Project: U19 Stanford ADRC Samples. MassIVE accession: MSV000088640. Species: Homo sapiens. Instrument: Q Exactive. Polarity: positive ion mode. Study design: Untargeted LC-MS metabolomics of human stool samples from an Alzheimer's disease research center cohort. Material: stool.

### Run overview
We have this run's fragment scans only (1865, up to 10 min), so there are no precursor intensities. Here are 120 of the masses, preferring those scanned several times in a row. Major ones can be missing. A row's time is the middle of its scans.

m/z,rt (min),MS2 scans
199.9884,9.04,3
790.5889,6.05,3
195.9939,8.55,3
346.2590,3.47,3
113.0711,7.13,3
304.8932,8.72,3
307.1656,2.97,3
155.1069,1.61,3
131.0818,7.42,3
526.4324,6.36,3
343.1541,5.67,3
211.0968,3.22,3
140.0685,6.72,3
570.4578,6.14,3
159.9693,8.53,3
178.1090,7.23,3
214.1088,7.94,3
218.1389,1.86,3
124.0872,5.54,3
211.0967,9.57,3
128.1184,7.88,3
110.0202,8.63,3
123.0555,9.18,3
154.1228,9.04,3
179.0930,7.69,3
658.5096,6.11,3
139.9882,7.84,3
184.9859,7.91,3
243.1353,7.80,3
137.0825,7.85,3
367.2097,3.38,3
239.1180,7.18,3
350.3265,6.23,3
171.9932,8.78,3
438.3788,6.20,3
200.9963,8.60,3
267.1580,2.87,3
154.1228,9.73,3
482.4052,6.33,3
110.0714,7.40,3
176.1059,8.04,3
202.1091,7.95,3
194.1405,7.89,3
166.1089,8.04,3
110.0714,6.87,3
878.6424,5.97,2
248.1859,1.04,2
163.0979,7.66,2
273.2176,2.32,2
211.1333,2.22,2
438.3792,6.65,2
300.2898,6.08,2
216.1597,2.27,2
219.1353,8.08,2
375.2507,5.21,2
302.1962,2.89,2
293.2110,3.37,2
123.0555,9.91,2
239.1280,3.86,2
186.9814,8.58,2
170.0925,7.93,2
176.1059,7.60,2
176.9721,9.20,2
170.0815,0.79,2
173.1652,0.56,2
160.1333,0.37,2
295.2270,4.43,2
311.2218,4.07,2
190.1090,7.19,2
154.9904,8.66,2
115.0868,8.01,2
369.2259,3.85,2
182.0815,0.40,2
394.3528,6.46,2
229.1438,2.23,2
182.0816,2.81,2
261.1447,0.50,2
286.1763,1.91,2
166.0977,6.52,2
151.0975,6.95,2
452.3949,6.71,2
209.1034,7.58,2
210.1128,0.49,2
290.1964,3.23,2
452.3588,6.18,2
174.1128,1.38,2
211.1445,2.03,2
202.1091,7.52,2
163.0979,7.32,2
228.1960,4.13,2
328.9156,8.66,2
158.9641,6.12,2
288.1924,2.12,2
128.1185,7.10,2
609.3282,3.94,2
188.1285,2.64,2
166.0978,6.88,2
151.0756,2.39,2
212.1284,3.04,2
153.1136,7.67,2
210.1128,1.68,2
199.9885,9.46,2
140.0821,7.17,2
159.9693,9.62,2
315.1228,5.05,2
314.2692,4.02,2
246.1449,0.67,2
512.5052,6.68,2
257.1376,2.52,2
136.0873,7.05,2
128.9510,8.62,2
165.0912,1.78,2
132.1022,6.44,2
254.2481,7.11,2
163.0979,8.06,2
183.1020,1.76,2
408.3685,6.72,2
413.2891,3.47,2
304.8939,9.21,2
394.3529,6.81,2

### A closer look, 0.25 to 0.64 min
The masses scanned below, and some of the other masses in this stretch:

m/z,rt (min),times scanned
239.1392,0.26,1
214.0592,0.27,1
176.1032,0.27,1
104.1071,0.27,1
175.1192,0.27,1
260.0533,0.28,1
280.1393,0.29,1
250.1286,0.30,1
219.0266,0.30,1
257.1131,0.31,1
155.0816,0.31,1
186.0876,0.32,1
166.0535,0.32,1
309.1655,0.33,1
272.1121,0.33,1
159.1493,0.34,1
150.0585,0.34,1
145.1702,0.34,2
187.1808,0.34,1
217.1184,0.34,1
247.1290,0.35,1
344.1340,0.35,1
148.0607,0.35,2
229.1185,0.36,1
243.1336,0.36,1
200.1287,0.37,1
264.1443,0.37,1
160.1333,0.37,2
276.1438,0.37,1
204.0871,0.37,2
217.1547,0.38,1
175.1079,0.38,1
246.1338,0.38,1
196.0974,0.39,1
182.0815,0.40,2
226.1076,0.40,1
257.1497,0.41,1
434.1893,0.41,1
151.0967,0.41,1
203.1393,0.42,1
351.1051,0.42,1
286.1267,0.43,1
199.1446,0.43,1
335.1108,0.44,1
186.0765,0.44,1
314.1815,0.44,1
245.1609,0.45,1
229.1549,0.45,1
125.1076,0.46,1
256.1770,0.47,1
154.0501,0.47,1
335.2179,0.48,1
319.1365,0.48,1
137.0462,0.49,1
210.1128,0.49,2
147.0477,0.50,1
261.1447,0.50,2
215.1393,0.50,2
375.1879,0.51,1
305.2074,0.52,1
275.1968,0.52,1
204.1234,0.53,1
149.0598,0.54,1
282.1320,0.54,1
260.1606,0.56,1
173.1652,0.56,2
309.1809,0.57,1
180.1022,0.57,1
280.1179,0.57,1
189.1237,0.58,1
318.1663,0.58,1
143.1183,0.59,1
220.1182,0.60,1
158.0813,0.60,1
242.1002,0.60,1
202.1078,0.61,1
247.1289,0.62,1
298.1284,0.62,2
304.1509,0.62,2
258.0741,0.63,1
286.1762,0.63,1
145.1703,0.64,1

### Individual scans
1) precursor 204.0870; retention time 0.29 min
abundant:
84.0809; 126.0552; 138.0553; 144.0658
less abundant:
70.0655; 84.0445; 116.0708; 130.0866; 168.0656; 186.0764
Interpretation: Likely N-acetylglucosamine, CC(=O)NC1C(O)OC(CO)C(O)C1O or a close isomer (C8H15NO6, [M+H-H2O]+).
Structure candidates for C8H15NO6 [M+H-H2O]+, most likely first: N-acetylglucosamine, CC(=O)NC1C(O)OC(CO)C(O)C1O, p=43% | N-Acetyl-D-Mannosamine, CC(=O)NC(C=O)C(O)C(O)C(O)CO, p=5% | CC(=O)NC1C(O)C(O)OC(CO)C1O, p=4% | not listed, p=48%

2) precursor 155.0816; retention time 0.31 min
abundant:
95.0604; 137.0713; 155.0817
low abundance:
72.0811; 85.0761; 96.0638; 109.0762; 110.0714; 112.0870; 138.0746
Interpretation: The ion is C7H11N2O2+.

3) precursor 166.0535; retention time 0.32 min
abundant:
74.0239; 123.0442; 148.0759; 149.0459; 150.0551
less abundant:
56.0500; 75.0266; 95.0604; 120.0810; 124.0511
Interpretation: The ion is C5H12NO3S+. This scan alone may not settle the call.

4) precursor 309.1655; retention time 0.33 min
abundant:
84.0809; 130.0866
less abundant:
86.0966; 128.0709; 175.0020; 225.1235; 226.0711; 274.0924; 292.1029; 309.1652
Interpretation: C12H25N2O7+; most likely C12H24N2O7 as [M+H]+. No structure assigned.
Structure candidates for C12H24N2O7 [M+H]+, most likely first: fructosyl-lysine, NC(CCCCNCC(=O)C(O)C(O)C(O)CO)C(=O)O, p=35% | NC(CCCCNCC1(O)OCC(O)C(O)C1O)C(=O)O, p=8% | NCCCCC(NCC(=O)C(O)C(O)C(O)CO)C(=O)O, p=5% | e-Fructoselysine, NC(CCCCNCC1(O)OC(CO)C(O)C1O)C(=O)O, p=5% | NCCCCC(NCC1(O)OC(CO)C(O)C1O)C(=O)O, p=4% | not listed, p=43%

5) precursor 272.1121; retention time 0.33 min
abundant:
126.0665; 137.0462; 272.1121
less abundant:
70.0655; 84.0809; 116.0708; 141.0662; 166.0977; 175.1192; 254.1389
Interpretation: Best ion formula, uncertain: C10H19NNaO6+. This ion alone may not settle the call.

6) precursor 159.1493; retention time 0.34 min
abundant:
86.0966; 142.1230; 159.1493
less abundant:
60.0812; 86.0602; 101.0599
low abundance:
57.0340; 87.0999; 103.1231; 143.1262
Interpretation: Putatively C3:0 Cadaverine (C8H18N2O, [M+H]+): CCC(=O)NCCCCCN

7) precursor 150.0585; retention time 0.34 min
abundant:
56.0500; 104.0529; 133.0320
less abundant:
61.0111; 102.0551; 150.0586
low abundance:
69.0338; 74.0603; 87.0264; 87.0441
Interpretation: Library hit: Methionine; C5H11NO2S; [M+H]+; CSCCC(N)C(=O)O.

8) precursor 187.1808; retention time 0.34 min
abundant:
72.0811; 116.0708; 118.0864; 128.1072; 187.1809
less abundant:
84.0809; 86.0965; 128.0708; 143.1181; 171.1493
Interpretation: Best ion formula, uncertain: C10H23N2O+. The call may need more than this one scan.
Structure candidates for C10H23N2O [M]+, most likely first: 5-acetamidopentyl(trimethyl)azanium, CC(=O)NCCCCC[N+](C)(C)C, p=17% | not listed, p=83%

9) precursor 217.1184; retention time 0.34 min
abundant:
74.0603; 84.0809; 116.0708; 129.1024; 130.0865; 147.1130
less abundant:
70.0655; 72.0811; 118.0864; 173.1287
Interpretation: C9H17N2O4+; most likely C9H16N2O4 as [M+H]+. No structure assigned.

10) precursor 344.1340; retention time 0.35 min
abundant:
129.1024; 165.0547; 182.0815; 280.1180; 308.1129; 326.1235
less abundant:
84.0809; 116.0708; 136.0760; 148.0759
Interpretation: C15H22NO8+; most likely C15H21NO8 as [M+H]+. No structure assigned.
Structure candidates for C15H21NO8 [M+H]+, most likely first: N-(1-deoxy-fructopyranos-1-yl)-tyrosine betaine, O=C(O)C(Cc1ccc(O)cc1)NCC1(O)OCC(O)C(O)C1O, p=18% | N-Fructosyl tyrosine, O=C(O)C(Cc1ccc(O)cc1)NCC1(O)OC(CO)C(O)C1O, p=17% | O=C(O)C(Cc1ccc(O)cc1)NCC(=O)C(O)C(O)C(O)CO, p=3% | not listed, p=62%

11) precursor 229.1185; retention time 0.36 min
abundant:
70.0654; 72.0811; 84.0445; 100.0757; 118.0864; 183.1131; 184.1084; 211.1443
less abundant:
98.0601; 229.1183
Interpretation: The ion is C10H17N2O4+.

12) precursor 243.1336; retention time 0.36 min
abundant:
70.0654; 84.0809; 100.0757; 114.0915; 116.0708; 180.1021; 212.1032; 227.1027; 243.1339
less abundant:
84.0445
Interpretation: C11H19N2O4+; most likely C11H18N2O4 as [M+H]+. No structure assigned.

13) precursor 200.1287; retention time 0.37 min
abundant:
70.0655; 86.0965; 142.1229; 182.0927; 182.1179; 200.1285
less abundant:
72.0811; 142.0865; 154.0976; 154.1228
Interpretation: C10H18NO3+; most likely C10H17NO3 as [M+H]+. No structure assigned.

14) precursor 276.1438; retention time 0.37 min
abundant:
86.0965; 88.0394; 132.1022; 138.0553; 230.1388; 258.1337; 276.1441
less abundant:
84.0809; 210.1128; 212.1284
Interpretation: The ion is C12H22NO6+. This scan alone may not settle the call.
Structure candidates for C12H23NO7 [M+H-H2O]+, most likely first: CC(C)CC(NCC(=O)C(O)C(O)C(O)CO)C(=O)O, p=12% | not listed, p=88%

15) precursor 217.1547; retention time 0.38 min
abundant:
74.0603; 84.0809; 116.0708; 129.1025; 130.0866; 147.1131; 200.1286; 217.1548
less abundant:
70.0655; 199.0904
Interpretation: Tentative: Lys-C4:0 (C10H20N2O3, [M+H]+), CCCC(=O)NC(CCCCN)C(=O)O, or a close isomer.

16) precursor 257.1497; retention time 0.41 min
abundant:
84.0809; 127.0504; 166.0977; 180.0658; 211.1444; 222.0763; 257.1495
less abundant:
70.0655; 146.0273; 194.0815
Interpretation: Best ion formula, uncertain: C12H21N2O4+.

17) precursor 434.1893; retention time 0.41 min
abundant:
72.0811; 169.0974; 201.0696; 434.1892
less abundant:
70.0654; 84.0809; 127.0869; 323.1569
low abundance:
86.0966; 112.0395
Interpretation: C17H32N5O4S2+; most likely C17H31N5O4S2 as [M+H]+. No structure assigned. Class: Carboxylic acids and derivatives.

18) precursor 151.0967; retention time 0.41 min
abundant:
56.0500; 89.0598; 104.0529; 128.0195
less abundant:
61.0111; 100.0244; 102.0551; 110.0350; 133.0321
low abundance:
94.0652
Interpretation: The ion is C6H15O4+. This scan alone may not settle the call. Some main peaks are unassigned, so the spectrum may be mixed.

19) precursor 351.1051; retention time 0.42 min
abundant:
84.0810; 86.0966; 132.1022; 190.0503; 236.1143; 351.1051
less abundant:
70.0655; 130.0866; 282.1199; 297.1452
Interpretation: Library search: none. No formula scored well. Fragments with one fitting formula: 132.1022 C6H14NO2+, 130.0866 C6H12NO2+, 86.0966 C5H12N+, 84.0810 C5H10N+, 70.0655 C4H8N+. Often a marker: 86.0966 (leucine or isoleucine immonium), 84.0810 (lysine or pipecolate immonium), 70.0655 (proline immonium); isomers are possible.

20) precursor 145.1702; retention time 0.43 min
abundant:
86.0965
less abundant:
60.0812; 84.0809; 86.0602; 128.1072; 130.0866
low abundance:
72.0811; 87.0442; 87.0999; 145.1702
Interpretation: The ion is C8H21N2+. Class: Organonitrogen compounds.
Structure candidates for C8H21N2 [M]+, most likely first: C[N+](C)(C)CCCCCN, p=45% | not listed, p=55%

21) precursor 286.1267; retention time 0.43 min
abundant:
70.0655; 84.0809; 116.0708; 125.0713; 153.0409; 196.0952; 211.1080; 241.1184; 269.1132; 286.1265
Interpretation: The ion is C11H21NNaO6+. This ion alone may not settle the call.

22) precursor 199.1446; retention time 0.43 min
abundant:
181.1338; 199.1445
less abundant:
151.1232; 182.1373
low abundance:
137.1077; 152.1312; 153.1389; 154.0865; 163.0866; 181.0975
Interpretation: Comes out with scan 15, and together they fit one molecule, C10H20N2O3, as [M+H]+ there and [M+H-H2O]+ here. So this ion is probably C10H19N2O2+.

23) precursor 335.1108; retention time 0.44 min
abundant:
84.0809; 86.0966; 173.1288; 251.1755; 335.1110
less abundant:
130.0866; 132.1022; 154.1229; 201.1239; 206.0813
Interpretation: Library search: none. No formula scored well. Fragments with one fitting formula: 173.1288 C8H17N2O2+, 132.1022 C6H14NO2+, 130.0866 C6H12NO2+, 86.0966 C5H12N+, 84.0809 C5H10N+. Often a marker: 86.0966 (leucine or isoleucine immonium), 84.0809 (lysine or pipecolate immonium); isomers are possible.

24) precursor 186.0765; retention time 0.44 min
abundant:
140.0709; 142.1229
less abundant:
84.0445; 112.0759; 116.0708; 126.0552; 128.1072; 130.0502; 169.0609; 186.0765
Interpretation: Elutes with scan 1, and together they fit one molecule, C8H15NO6, as [M+H-H2O]+ there and [M+H-2H2O]+ here. The ion is then C8H12NO4+.
Structure candidates for C8H11NO4 [M+H]+, most likely first: 1-(2-oxopropanoyl)pyrrolidine-2-carboxylic acid, CC(=O)C(=O)N1CCCC1C(=O)O, p=23% | not listed, p=77%

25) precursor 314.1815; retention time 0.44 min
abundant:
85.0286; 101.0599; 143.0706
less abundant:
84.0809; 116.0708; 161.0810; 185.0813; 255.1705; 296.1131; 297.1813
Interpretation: C12H28NO8+; most likely C12H24O8 as [M+NH4]+. No structure assigned.

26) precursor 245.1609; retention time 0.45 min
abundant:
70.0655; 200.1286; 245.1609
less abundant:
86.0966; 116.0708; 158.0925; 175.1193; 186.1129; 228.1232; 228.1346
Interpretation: [M+H]+ of C10H20N4O3; a weak lead is C4:0 N-Acyl Arginine, CCCC(=O)NC(CCCNC(=N)N)C(=O)O or something close to it. This structure is predicted, not taken from a compound database. Class: Carboxylic acids and derivatives.

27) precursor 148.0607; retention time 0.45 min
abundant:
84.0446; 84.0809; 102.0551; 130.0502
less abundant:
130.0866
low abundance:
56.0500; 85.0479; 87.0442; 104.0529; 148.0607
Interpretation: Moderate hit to glutamic acid, NC(CCC(=O)O)C(=O)O; C5H9NO4 as [M+H]+. The formula is firmer than the structure.

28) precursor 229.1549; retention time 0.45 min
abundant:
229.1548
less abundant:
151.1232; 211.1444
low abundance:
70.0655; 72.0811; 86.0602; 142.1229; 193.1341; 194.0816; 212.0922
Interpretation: Best ion formula, uncertain: C11H21N2O3+.

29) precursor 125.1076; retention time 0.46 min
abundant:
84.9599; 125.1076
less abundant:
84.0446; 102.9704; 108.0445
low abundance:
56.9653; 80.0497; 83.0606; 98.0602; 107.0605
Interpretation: Best ion formula, uncertain: C7H13N2+. Some main peaks are unassigned, so the spectrum may be mixed.

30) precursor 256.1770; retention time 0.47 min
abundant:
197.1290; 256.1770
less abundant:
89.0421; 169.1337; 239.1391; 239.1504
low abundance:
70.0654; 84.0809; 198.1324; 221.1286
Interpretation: C11H22N5O2+; most likely C11H21N5O2 as [M+H]+. No structure assigned.
Structure candidates for C11H21N5O2 [M+H]+, most likely first: CC(C)C1NC(=O)C(CCCNC(=N)N)NC1=O (in silico), p=18% | not listed, p=82%

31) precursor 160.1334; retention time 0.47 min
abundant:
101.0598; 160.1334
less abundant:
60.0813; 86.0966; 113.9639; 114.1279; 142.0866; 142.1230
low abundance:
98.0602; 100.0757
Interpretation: The ion is C8H18NO2+.

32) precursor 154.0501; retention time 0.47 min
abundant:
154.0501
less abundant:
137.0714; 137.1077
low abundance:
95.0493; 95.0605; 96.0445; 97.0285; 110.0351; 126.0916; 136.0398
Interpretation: C7H8NO3+; most likely C7H7NO3 as [M+H]+. No structure assigned.

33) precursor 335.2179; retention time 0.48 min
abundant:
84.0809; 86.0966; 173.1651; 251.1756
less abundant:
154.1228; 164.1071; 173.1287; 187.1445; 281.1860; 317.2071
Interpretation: C15H31N2O6+; most likely C15H30N2O6 as [M+H]+. No structure assigned.

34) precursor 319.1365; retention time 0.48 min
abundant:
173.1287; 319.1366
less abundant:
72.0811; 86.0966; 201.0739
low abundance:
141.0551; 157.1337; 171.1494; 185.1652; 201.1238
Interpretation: Appears at about the same time as scan 25, and together they fit one molecule, C12H24O8, as [M+NH4]+ there and [M+Na]+ here. From this scan alone: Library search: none. Formula candidates: C10H19N6O6+, score 0.22. Fragments with one fitting formula: 173.1287 C8H17N2O2+, 157.1337 C8H17N2O+, 141.0551 C7H9O3+, 86.0966 C5H12N+, 72.0811 C4H10N+. Often a marker: 86.0966 (leucine or isoleucine immonium); isomers are possible.

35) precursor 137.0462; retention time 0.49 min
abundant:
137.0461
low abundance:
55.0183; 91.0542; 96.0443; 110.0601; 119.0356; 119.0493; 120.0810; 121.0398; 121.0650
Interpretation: C5H5N4O+; most likely C5H4N4O as [M+H]+. No structure assigned.

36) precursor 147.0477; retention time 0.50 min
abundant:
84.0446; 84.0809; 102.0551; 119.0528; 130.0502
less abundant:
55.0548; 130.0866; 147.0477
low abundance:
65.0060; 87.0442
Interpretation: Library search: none. No formula scored well. Precursor loses CO to 119.0528. Fragments with one fitting formula: 84.0446 C4H6NO+, 55.0548 C4H7+. Often a marker: 84.0446 (glutamate or glutamine fragment); isomers are possible.

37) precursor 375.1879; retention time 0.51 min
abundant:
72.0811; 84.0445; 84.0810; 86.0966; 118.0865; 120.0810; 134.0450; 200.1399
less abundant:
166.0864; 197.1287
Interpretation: [M+H]+ of C15H26N4O7; a weak lead is Leu-Asp-Gln, CC(C)CC(N)C(=O)NC(CC(=O)O)C(=O)NC(CCC(N)=O)C(=O)O or something close to it.

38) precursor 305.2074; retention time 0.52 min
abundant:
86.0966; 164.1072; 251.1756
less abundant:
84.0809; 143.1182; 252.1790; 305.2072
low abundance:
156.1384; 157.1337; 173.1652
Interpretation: C14H29N2O5+ fits the precursor's mass; [M+H]+ of C14H28N2O5. Structure not assigned.

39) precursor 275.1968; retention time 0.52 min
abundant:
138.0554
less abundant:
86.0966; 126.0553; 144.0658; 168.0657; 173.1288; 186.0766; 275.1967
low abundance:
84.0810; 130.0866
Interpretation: C13H27N2O4+; most likely C13H26N2O4 as [M+H]+. No structure assigned. Class: Carboxylic acids and derivatives.

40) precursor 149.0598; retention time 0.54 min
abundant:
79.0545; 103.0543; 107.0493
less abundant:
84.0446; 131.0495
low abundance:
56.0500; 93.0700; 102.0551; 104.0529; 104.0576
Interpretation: C9H9O2+; most likely C9H8O2 as [M+H]+. No structure assigned.

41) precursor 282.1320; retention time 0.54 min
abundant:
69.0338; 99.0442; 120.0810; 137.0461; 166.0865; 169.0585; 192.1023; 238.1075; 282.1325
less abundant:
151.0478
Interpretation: Best ion formula, uncertain: C12H21NNaO5+. This ion alone may not settle the call.

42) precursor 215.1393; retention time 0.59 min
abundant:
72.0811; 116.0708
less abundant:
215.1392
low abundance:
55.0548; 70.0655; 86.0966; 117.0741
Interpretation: [M+H]+ of Valylproline (C10H18N2O3); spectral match. CC(C)C(N)C(=O)N1CCCC1C(=O)O

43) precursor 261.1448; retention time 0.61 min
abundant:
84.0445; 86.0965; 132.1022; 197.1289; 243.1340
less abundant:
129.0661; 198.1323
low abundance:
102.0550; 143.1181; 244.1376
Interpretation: C11H21N2O5+; most likely C11H20N2O5 as [M+H]+. No structure assigned. Class: Carboxylic acids and derivatives.
Structure candidates for C11H20N2O5 [M+H]+, most likely first: glutamylisoleucine, CCC(C)C(NC(=O)C(N)CCC(=O)O)C(=O)O, p=43% | Glu-Leu, CC(C)CC(NC(=O)C(N)CCC(=O)O)C(=O)O, p=3% | gamma-Glu-Ile, CCC(C)C(NC(=O)CCC(N)C(=O)O)C(=O)O, p=3% | not listed, p=51%

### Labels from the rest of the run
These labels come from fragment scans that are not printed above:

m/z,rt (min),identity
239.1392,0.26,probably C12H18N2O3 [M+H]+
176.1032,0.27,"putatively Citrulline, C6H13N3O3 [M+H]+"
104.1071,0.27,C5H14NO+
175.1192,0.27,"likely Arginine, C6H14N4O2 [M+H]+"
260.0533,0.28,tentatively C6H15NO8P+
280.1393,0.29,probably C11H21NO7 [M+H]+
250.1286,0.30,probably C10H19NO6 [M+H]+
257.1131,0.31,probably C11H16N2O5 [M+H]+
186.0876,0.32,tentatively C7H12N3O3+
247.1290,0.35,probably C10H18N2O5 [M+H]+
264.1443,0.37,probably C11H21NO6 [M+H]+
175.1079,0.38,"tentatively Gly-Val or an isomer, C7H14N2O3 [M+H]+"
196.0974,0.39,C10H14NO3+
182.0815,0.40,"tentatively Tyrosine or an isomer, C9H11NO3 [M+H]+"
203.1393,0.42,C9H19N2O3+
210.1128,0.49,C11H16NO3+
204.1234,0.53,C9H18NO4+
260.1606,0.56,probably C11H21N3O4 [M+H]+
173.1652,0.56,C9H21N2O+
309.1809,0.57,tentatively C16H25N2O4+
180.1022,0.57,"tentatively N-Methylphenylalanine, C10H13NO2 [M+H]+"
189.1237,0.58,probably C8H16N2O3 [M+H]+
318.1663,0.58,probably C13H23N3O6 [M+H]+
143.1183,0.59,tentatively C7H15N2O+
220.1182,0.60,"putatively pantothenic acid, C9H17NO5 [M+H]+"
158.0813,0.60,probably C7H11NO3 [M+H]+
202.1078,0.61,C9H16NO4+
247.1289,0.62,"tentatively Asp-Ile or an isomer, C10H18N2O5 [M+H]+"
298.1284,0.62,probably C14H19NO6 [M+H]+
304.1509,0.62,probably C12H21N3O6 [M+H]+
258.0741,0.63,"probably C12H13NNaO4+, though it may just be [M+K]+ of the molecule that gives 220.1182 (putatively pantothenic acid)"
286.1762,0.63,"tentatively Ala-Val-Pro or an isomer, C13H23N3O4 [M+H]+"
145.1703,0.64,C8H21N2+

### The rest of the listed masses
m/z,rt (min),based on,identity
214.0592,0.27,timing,probably [M+K]+ of the molecule that gives 176.1032 (putatively Citrulline)
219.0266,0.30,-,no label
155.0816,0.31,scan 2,C7H11N2O2+
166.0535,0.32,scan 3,probably C5H12NO3S+
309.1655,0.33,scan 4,probably C12H24N2O7 [M+H]+
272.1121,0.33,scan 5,tentatively C10H19NNaO6+
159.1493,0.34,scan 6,"putatively C3:0 Cadaverine, C8H18N2O [M+H]+"
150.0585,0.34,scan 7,"putatively Methionine, C5H11NO2S [M+H]+"
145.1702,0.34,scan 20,C8H21N2+
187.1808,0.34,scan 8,tentatively C10H23N2O+
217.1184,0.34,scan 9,probably C9H16N2O4 [M+H]+
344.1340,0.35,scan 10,probably C15H21NO8 [M+H]+
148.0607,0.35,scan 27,"tentatively glutamic acid or an isomer, C5H9NO4 [M+H]+"
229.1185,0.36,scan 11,C10H17N2O4+
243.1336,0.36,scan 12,probably C11H18N2O4 [M+H]+
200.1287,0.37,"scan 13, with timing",probably [M+H-NH3]+ of the molecule that gives 217.1547 (tentatively Lys-C4:0 or an isomer)
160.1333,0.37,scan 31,C8H18NO2+
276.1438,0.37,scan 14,probably C12H22NO6+
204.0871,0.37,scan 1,"likely N-acetylglucosamine or an isomer, C8H15NO6 [M+H-H2O]+"
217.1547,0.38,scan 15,"tentatively Lys-C4:0 or an isomer, C10H20N2O3 [M+H]+"
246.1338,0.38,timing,probably [M+H-H2O]+ of the molecule that gives 264.1443 (C11H21NO6)
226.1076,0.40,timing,probably [M+H-NH3]+ of the molecule that gives 243.1336 (C11H18N2O4)
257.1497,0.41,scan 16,tentatively C12H21N2O4+
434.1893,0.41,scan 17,probably C17H31N5O4S2 [M+H]+
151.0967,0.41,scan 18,probably C6H15O4+ (the spectrum may be mixed)
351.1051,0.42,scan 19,no label
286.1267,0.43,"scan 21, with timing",probably [M+Na]+ of the molecule that gives 264.1443 (C11H21NO6)
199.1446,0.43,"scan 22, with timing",probably [M+H-H2O]+ of the molecule that gives 217.1547 (tentatively Lys-C4:0 or an isomer)
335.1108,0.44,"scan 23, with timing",probably [M+K]+ of the molecule that gives 314.1815 (C12H24O8)
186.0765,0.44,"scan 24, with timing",probably [M+H-2H2O]+ of the molecule that gives 204.0871 (likely N-acetylglucosamine or an isomer)
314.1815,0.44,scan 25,probably C12H24O8 [M+NH4]+
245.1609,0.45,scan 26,"tentatively C4:0 N-Acyl Arginine or an isomer, C10H20N4O3 [M+H]+"
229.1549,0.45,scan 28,tentatively C11H21N2O3+
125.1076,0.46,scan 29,tentatively C7H13N2+ (the spectrum may be mixed)
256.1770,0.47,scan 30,probably C11H21N5O2 [M+H]+
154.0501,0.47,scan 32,probably C7H7NO3 [M+H]+
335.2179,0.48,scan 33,probably C15H30N2O6 [M+H]+
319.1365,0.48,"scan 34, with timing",probably [M+Na]+ of the molecule that gives 314.1815 (C12H24O8)
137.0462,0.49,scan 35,probably C5H4N4O [M+H]+
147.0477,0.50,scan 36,no label
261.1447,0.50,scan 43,probably C11H20N2O5 [M+H]+
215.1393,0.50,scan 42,"putatively Valylproline, C10H18N2O3 [M+H]+"
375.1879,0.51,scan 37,"tentatively Leu-Asp-Gln or an isomer, C15H26N4O7 [M+H]+"
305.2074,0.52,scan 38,probably C14H28N2O5 [M+H]+
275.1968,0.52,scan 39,probably C13H26N2O4 [M+H]+
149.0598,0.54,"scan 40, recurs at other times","probably C9H8O2 [M+H]+ (perhaps background, or a peak's tail)"
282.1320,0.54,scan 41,tentatively C12H21NNaO5+
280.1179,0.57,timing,probably [M+H-H2O]+ of the molecule that gives 298.1284 (C14H19NO6)
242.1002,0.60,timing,probably [M+Na]+ of the molecule that gives 220.1182 (putatively pantothenic acid)

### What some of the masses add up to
- At 0.27 min, 2 masses probably come from one molecule, putatively Citrulline (C6H13N3O3): 176.1032 [M+H]+ and 214.0592 [M+K]+.
- At 0.36 min, 2 masses probably come from one molecule, C11H18N2O4: 243.1336 [M+H]+ and 226.1076 [M+H-NH3]+.
- At 0.37 min, 3 masses probably come from one molecule, C11H21NO6: 264.1443 [M+H]+, 286.1267 [M+Na]+ and 246.1338 [M+H-H2O]+.
- At 0.37 min, 2 masses probably come from one molecule, likely N-acetylglucosamine or an isomer (C8H15NO6): 204.0871 [M+H-H2O]+ and 186.0765 [M+H-2H2O]+.
- At 0.38 min, 3 masses probably come from one molecule, tentatively Lys-C4:0 or an isomer (C10H20N2O3): 217.1547 [M+H]+, 199.1446 [M+H-H2O]+ and 200.1287 [M+H-NH3]+.
- At 0.44 min, 3 masses probably come from one molecule, C12H24O8: 314.1815 [M+NH4]+, 319.1365 [M+Na]+ and 335.1108 [M+K]+.
- At 0.60 min, 2 masses probably come from one molecule, putatively pantothenic acid (C9H17NO5): 220.1182 [M+H]+ and 242.1002 [M+Na]+.
- At 0.62 min, 2 masses probably come from one molecule, C14H19NO6: 298.1284 [M+H]+ and 280.1179 [M+H-H2O]+.